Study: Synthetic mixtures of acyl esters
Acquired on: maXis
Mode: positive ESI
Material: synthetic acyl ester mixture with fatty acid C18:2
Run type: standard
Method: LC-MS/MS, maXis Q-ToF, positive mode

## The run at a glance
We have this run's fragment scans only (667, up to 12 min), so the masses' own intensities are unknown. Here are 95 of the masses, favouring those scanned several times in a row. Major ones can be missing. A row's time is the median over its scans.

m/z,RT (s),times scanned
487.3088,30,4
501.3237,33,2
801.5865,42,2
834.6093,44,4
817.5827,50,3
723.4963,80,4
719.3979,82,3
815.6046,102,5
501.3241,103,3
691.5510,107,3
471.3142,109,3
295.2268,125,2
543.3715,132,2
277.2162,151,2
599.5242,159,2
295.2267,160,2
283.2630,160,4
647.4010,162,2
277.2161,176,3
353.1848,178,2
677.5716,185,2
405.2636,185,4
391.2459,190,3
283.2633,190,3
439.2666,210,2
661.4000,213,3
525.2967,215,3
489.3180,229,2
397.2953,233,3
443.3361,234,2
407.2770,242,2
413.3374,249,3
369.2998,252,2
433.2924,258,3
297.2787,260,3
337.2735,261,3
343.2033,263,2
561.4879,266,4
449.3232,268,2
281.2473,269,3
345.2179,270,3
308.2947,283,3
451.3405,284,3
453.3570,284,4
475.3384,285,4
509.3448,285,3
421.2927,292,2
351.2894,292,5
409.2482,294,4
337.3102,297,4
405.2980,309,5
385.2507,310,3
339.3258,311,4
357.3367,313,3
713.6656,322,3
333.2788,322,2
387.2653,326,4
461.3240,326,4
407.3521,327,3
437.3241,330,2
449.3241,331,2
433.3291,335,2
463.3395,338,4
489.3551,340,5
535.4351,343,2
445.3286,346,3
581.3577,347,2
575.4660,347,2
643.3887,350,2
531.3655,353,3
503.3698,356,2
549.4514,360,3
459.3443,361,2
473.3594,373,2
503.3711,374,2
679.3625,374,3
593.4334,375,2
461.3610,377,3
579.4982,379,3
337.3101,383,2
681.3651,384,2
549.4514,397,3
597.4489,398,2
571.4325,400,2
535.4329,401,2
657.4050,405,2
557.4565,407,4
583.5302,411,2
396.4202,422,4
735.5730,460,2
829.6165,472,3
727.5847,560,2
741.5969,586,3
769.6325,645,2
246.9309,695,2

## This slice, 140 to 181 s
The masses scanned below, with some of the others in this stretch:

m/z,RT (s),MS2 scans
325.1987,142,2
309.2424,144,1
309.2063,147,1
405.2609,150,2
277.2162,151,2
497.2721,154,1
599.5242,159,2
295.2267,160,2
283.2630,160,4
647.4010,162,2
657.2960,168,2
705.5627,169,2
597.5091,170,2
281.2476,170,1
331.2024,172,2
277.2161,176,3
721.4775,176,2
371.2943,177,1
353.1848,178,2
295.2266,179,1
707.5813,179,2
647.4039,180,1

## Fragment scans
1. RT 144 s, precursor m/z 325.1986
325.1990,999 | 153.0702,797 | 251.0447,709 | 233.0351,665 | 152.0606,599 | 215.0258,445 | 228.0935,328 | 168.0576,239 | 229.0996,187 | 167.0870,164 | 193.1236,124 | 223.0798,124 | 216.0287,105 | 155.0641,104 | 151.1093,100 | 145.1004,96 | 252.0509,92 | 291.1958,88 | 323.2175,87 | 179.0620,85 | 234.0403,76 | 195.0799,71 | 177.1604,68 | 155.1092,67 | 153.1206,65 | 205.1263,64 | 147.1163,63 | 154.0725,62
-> Small ions: 153.0702 C12H9+. No confident formula. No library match.

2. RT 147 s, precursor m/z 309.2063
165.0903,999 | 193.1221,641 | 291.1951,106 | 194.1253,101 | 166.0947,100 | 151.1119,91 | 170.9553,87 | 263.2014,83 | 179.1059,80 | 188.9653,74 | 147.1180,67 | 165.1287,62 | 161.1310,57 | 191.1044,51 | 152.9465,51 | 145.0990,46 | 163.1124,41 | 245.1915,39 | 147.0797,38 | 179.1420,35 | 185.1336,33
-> Ion formula C18H29O4+; adduct and structure open. Confidence 0.98.
Peaks:
  291.1951 = C18H27O3+ (loss of H2O)
  193.1221 = C12H17O2+ (loss of C6H12O2)
  179.1059 = C11H15O2+ (loss of C7H14O2)
  165.0903 = C10H13O2+ (loss of C8H16O2)

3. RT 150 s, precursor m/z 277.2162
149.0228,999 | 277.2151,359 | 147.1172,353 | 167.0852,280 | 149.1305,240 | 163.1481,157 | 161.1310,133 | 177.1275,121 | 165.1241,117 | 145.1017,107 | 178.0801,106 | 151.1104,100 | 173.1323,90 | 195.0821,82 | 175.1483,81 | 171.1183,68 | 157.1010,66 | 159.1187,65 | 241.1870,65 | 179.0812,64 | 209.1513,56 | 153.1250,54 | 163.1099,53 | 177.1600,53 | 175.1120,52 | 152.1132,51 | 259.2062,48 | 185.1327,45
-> Tentative composition C18H29O2+. Some main peaks are unassigned, so the spectrum may be mixed.

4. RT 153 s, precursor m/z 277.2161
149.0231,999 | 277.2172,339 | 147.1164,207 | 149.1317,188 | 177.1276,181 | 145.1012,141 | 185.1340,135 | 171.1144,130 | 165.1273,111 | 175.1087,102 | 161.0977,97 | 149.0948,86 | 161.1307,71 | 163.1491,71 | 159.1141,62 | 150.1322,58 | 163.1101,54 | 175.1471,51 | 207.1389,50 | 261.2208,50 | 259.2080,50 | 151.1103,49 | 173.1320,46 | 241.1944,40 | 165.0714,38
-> Tentative composition C18H29O2+. Some main peaks are unassigned, so the spectrum may be mixed.

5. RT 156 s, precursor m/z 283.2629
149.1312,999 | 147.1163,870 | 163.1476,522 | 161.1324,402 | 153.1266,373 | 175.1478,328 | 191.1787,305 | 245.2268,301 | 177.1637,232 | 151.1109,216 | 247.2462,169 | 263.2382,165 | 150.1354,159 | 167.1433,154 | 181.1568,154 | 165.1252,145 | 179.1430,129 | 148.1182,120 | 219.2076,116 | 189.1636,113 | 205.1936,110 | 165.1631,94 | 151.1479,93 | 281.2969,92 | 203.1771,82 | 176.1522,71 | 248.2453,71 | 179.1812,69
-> Small ions: 167.1433 C11H19O+, 165.1631 C12H21+, 151.1479 C11H19+. No confident formula. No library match.

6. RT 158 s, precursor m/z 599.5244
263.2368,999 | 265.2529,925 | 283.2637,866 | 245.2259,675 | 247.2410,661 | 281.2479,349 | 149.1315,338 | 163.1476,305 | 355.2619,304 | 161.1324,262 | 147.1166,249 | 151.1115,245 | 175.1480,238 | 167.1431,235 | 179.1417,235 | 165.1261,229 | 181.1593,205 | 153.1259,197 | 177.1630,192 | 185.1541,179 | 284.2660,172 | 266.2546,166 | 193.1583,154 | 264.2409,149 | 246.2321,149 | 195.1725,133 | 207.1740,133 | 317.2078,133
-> Tentative composition C36H71O6+. Confidence 0.59.
Possible structures for C36H70O6 [M+H]+ (probability):
  12-hydroxy-2-(12-hydroxyoctadecanoyloxy)octadecanoic acid, CCCCCCC(O)CCCCCCCCCCC(=O)OC(CCCCCCCCCC(O)CCCCCC)C(=O)O 4%
  CCCCCCC(O)CCCCCCCCCCC(=O)OC(CCCCCC)CCC(O)CCCCCCCC(=O)O (in silico) 3%
  CCCCCCC(CCCCCCCCCCC(=O)O)OC(=O)CCCCCCCCCCC(O)CCCCCCO (in silico) 3%
  something else 90%
Peaks:
  283.2637 = C18H35O2+
  281.2479 = C18H33O2+
  265.2529 = C18H33O+
  263.2368 = C18H31O+
  247.2410 = C18H31+
  245.2259 = C18H29+
  207.1740 = C14H23O+
  193.1583 = C13H21O+
  185.1541 = C11H21O2+
  181.1593 = C12H21O+
  177.1630 = C13H21+
  167.1431 = C11H19O+

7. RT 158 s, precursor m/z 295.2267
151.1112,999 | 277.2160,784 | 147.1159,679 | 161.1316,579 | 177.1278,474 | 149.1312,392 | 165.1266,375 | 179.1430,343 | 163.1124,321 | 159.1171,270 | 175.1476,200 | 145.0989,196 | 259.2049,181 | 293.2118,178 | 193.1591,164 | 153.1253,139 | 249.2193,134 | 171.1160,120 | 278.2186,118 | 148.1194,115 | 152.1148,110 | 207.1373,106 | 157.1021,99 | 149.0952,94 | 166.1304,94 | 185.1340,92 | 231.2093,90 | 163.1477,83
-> Ion formula C18H31O3+; adduct and structure open. Confidence 1.00.
Peaks:
  259.2049 = C18H27O+ (loss of 2 H2O)
  231.2093 = C17H27+ (loss of CH2O2 + H2O)
  207.1373 = C13H19O2+ (loss of C5H12O)
  193.1591 = C13H21O+ (loss of C5H10O2)
  179.1430 = C12H19O+ (loss of C6H12O2)
  177.1278 = C12H17O+ (loss of C6H14O2)
  149.0952 = C10H13O+ (loss of C8H18O2)

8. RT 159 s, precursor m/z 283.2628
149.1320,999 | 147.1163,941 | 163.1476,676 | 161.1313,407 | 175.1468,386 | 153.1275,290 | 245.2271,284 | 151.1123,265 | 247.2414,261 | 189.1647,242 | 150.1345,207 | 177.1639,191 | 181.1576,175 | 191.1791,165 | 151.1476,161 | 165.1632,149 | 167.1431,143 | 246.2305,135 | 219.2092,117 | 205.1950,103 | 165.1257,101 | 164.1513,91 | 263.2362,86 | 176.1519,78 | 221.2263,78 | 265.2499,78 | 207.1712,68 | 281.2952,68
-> C18H35O2+; most likely C18H34O2 as [M+H]+. No structure assigned. Confidence 0.98.
Peaks:
  247.2414 = C18H31+ (loss of 2 H2O)
  221.2263 = C16H29+ (loss of C2H6O2)
  205.1950 = C15H25+
  181.1576 = C12H21O+ (loss of C6H14O)
  167.1431 = C11H19O+ (loss of C7H16O)
  165.1632 = C12H21+ (loss of C6H14O2)
  151.1476 = C11H19+ (loss of C7H16O2)

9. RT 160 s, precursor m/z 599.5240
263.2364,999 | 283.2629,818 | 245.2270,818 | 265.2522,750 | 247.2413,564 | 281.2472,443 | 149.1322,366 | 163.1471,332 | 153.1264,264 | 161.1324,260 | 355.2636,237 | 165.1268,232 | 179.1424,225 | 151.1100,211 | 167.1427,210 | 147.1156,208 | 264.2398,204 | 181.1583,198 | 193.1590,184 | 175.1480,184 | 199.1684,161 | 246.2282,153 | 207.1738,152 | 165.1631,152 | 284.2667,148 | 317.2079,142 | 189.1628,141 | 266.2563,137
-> Tentative composition C36H71O6+. Confidence 0.59.
Possible structures for C36H70O6 [M+H]+ (probability):
  12-hydroxy-2-(12-hydroxyoctadecanoyloxy)octadecanoic acid, CCCCCCC(O)CCCCCCCCCCC(=O)OC(CCCCCCCCCC(O)CCCCCC)C(=O)O 4%
  CCCCCCC(O)CCCCCCCCCCC(=O)OC(CCCCCC)CCC(O)CCCCCCCC(=O)O (in silico) 3%
  CCCCCCC(CCCCCCCCCCC(=O)O)OC(=O)CCCCCCCCCCC(O)CCCCCCO (in silico) 3%
  something else 90%
Peaks:
  283.2629 = C18H35O2+
  281.2472 = C18H33O2+
  265.2522 = C18H33O+
  263.2364 = C18H31O+
  247.2413 = C18H31+
  245.2270 = C18H29+
  207.1738 = C14H23O+
  199.1684 = C12H23O2+
  193.1590 = C13H21O+
  189.1628 = C14H21+
  181.1583 = C12H21O+
  179.1424 = C12H19O+
  167.1427 = C11H19O+
  165.1631 = C12H21+

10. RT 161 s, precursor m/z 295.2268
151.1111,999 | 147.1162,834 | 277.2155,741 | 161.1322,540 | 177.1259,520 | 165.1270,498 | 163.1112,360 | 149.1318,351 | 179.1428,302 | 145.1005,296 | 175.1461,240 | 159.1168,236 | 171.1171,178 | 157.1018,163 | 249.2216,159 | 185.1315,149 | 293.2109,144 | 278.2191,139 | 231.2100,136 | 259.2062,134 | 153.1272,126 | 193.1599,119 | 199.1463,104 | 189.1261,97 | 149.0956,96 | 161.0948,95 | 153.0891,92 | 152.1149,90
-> C18H31O3+; most likely C18H30O3 as [M+H]+. No structure assigned. Confidence 0.86.
Peaks:
  259.2062 = C18H27O+ (loss of 2 H2O)
  249.2216 = C17H29O+ (loss of CH2O2)
  231.2100 = C17H27+ (loss of CH2O2 + H2O)
  179.1428 = C12H19O+ (loss of C6H12O2)
  161.0948 = C11H13O+
  157.1018 = C12H13+
  149.0956 = C10H13O+ (loss of C8H18O2)

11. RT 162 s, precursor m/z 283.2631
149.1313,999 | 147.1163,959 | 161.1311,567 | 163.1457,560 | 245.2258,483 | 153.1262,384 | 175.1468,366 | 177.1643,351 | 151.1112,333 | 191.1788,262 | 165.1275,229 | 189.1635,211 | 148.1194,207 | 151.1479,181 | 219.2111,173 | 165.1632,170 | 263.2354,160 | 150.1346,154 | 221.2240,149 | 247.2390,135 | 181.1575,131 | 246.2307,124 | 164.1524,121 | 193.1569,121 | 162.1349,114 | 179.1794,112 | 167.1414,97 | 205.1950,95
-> C18H35O2+; most likely C18H34O2 as [M+H]+. No structure assigned.

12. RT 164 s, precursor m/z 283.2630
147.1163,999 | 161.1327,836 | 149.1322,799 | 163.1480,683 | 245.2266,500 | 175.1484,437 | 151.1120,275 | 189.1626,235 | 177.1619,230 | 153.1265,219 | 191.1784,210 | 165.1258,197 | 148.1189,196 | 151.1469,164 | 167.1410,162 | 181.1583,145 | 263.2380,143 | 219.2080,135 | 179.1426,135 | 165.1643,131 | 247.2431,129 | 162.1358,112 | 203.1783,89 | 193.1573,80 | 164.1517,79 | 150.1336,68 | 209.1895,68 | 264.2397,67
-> C18H35O2+; most likely C18H34O2 as [M+H]+. No structure assigned. Some main peaks are unassigned, so the spectrum may be mixed.

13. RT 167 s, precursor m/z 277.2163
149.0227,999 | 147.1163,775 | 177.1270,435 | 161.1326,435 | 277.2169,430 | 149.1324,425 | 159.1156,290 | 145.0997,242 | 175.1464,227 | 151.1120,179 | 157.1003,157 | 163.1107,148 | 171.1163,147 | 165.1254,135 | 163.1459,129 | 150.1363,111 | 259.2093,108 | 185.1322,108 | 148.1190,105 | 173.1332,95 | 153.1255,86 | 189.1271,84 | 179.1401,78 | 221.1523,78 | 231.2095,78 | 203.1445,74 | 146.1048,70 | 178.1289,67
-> Tentative composition C18H29O2+. Confidence 0.86.
Peaks:
  231.2095 = C17H27+ (loss of CH2O2)
  221.1523 = C14H21O2+ (loss of C4H8)
  189.1271 = C13H17O+ (loss of C5H12O)
  177.1270 = C12H17O+ (loss of C6H12O)

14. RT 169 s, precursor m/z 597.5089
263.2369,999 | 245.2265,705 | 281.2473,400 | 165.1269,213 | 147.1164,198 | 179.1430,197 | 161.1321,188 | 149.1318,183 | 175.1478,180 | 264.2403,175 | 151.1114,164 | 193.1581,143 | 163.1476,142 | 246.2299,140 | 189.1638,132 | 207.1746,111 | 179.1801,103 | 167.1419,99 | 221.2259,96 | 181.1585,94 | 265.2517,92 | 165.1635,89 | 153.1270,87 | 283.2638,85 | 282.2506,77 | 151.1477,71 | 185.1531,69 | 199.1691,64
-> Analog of *OC(CC=CCCCCCCCC(=O)O)CCCCCC with * = one 18:1 acyl chain; mass difference +34.0055, +H2O2. So [M+H]+ of C36H68O6. Most simply two hydroxyls across a double bond, position undetermined. The scaffold is a hypothesis.
Peaks:
  263.2369 = C18H31O+
  245.2265 = C18H29+
  221.2259 = C16H29+
  199.1691 = C12H23O2+
  193.1581 = C13H21O+
  189.1638 = C14H21+
  185.1531 = C11H21O2+
  181.1585 = C12H21O+
  179.1801 = C13H23+
  179.1430 = C12H19O+
  167.1419 = C11H19O+
  165.1635 = C12H21+
  151.1477 = C11H19+

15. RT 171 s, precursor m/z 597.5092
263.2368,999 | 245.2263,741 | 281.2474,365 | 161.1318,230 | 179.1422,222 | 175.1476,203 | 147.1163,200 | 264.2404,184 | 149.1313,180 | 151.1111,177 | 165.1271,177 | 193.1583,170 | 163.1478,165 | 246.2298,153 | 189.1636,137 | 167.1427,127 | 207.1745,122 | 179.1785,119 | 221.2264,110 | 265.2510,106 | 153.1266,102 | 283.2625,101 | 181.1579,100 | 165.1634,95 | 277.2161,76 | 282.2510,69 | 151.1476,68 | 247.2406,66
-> Level 3: related to *OC(CC=CCCCCCCCC(=O)O)CCCCCC with * = one 18:1 acyl chain, with +H2O2 (+34.0055 Da). Likely C36H68O6, observed as [M+H]+. Probably two hydroxyls across a double bond; the site is not known. Treat the relationship as a lead only.
Peaks:
  263.2368 = C18H31O+
  247.2406 = C18H31+
  245.2263 = C18H29+
  221.2264 = C16H29+
  193.1583 = C13H21O+
  189.1636 = C14H21+
  181.1579 = C12H21O+
  179.1785 = C13H23+
  179.1422 = C12H19O+
  167.1427 = C11H19O+
  165.1634 = C12H21+
  151.1476 = C11H19+

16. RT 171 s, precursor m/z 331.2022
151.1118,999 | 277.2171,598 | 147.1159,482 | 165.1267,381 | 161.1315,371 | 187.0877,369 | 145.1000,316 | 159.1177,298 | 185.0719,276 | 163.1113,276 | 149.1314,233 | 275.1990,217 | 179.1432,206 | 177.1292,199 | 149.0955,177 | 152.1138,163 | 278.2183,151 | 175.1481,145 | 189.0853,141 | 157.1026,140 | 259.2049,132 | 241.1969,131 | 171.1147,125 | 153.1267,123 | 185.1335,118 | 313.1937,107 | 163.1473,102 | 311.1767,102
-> No confident formula. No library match.

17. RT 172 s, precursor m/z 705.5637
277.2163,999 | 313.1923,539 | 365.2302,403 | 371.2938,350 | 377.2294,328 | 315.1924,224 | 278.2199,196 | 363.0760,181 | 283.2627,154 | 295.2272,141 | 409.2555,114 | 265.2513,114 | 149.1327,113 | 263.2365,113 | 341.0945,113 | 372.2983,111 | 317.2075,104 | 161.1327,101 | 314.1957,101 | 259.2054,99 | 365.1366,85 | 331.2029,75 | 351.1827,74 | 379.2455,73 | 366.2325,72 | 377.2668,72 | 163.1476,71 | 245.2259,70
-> Tentative formulas, best first: C41H78NaO7+ 0.08. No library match.

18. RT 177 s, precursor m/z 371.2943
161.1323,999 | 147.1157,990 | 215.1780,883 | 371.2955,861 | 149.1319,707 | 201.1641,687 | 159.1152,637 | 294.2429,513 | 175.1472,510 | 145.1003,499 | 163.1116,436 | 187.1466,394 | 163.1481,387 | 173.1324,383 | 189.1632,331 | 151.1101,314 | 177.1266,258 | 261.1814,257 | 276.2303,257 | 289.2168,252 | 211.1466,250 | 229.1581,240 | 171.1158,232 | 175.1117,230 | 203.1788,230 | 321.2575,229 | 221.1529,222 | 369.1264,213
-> C25H39O2+; most likely C25H42O4 as [M+H-2H2O]+. No structure assigned. Confidence 0.81. Class: Steroids and steroid derivatives.
Peaks:
  371.2955 = precursor
  321.2575 = C24H33+
  289.2168 = C19H29O2+ (loss of C6H10)
  229.1581 = C16H21O+ (loss of C9H18O)
  221.1529 = C14H21O2+ (loss of C11H18)
  203.1788 = C15H23+ (loss of C10H16O2)
  201.1641 = C15H21+ (loss of C10H18O2)
  189.1632 = C14H21+ (loss of C11H18O2)
  177.1266 = C12H17O+ (loss of C13H22O)
  175.1117 = C12H15O+ (loss of C13H24O)
  173.1324 = C13H17+ (loss of C12H22O2)
  171.1158 = C13H15+

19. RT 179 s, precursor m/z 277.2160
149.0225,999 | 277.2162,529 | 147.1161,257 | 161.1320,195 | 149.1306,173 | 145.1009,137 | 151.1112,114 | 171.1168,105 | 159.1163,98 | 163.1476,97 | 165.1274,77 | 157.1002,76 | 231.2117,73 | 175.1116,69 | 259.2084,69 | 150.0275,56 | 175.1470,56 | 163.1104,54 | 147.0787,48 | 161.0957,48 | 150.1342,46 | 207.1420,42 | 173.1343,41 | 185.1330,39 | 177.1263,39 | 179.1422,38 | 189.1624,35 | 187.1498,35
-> Tentative composition C18H29O2+. Some main peaks are unassigned, so the spectrum may be mixed.

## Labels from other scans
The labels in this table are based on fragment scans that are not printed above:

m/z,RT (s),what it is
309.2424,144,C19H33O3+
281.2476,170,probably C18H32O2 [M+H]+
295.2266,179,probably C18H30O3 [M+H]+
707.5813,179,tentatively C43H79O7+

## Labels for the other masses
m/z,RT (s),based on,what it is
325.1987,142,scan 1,no label
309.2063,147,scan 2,C18H29O4+
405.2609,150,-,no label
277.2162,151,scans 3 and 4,tentatively C18H29O2+ (the spectrum may be mixed)
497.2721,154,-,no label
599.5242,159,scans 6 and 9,tentatively C36H71O6+
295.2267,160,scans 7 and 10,probably C18H30O3 [M+H]+
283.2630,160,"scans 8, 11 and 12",probably C18H34O2 [M+H]+
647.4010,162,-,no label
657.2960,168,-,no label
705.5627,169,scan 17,no label
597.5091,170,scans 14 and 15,probably C36H68O6 [M+H]+
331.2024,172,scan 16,no label
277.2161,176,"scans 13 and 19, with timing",probably [M+H-H2O]+ of the molecule that gives 295.2266 (C18H30O3)
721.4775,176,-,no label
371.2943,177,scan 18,probably C25H42O4 [M+H-2H2O]+
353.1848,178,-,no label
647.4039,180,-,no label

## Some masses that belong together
- At 179 s, 2 masses probably come from one molecule, C18H30O3: 295.2266 [M+H]+ and 277.2161 [M+H-H2O]+.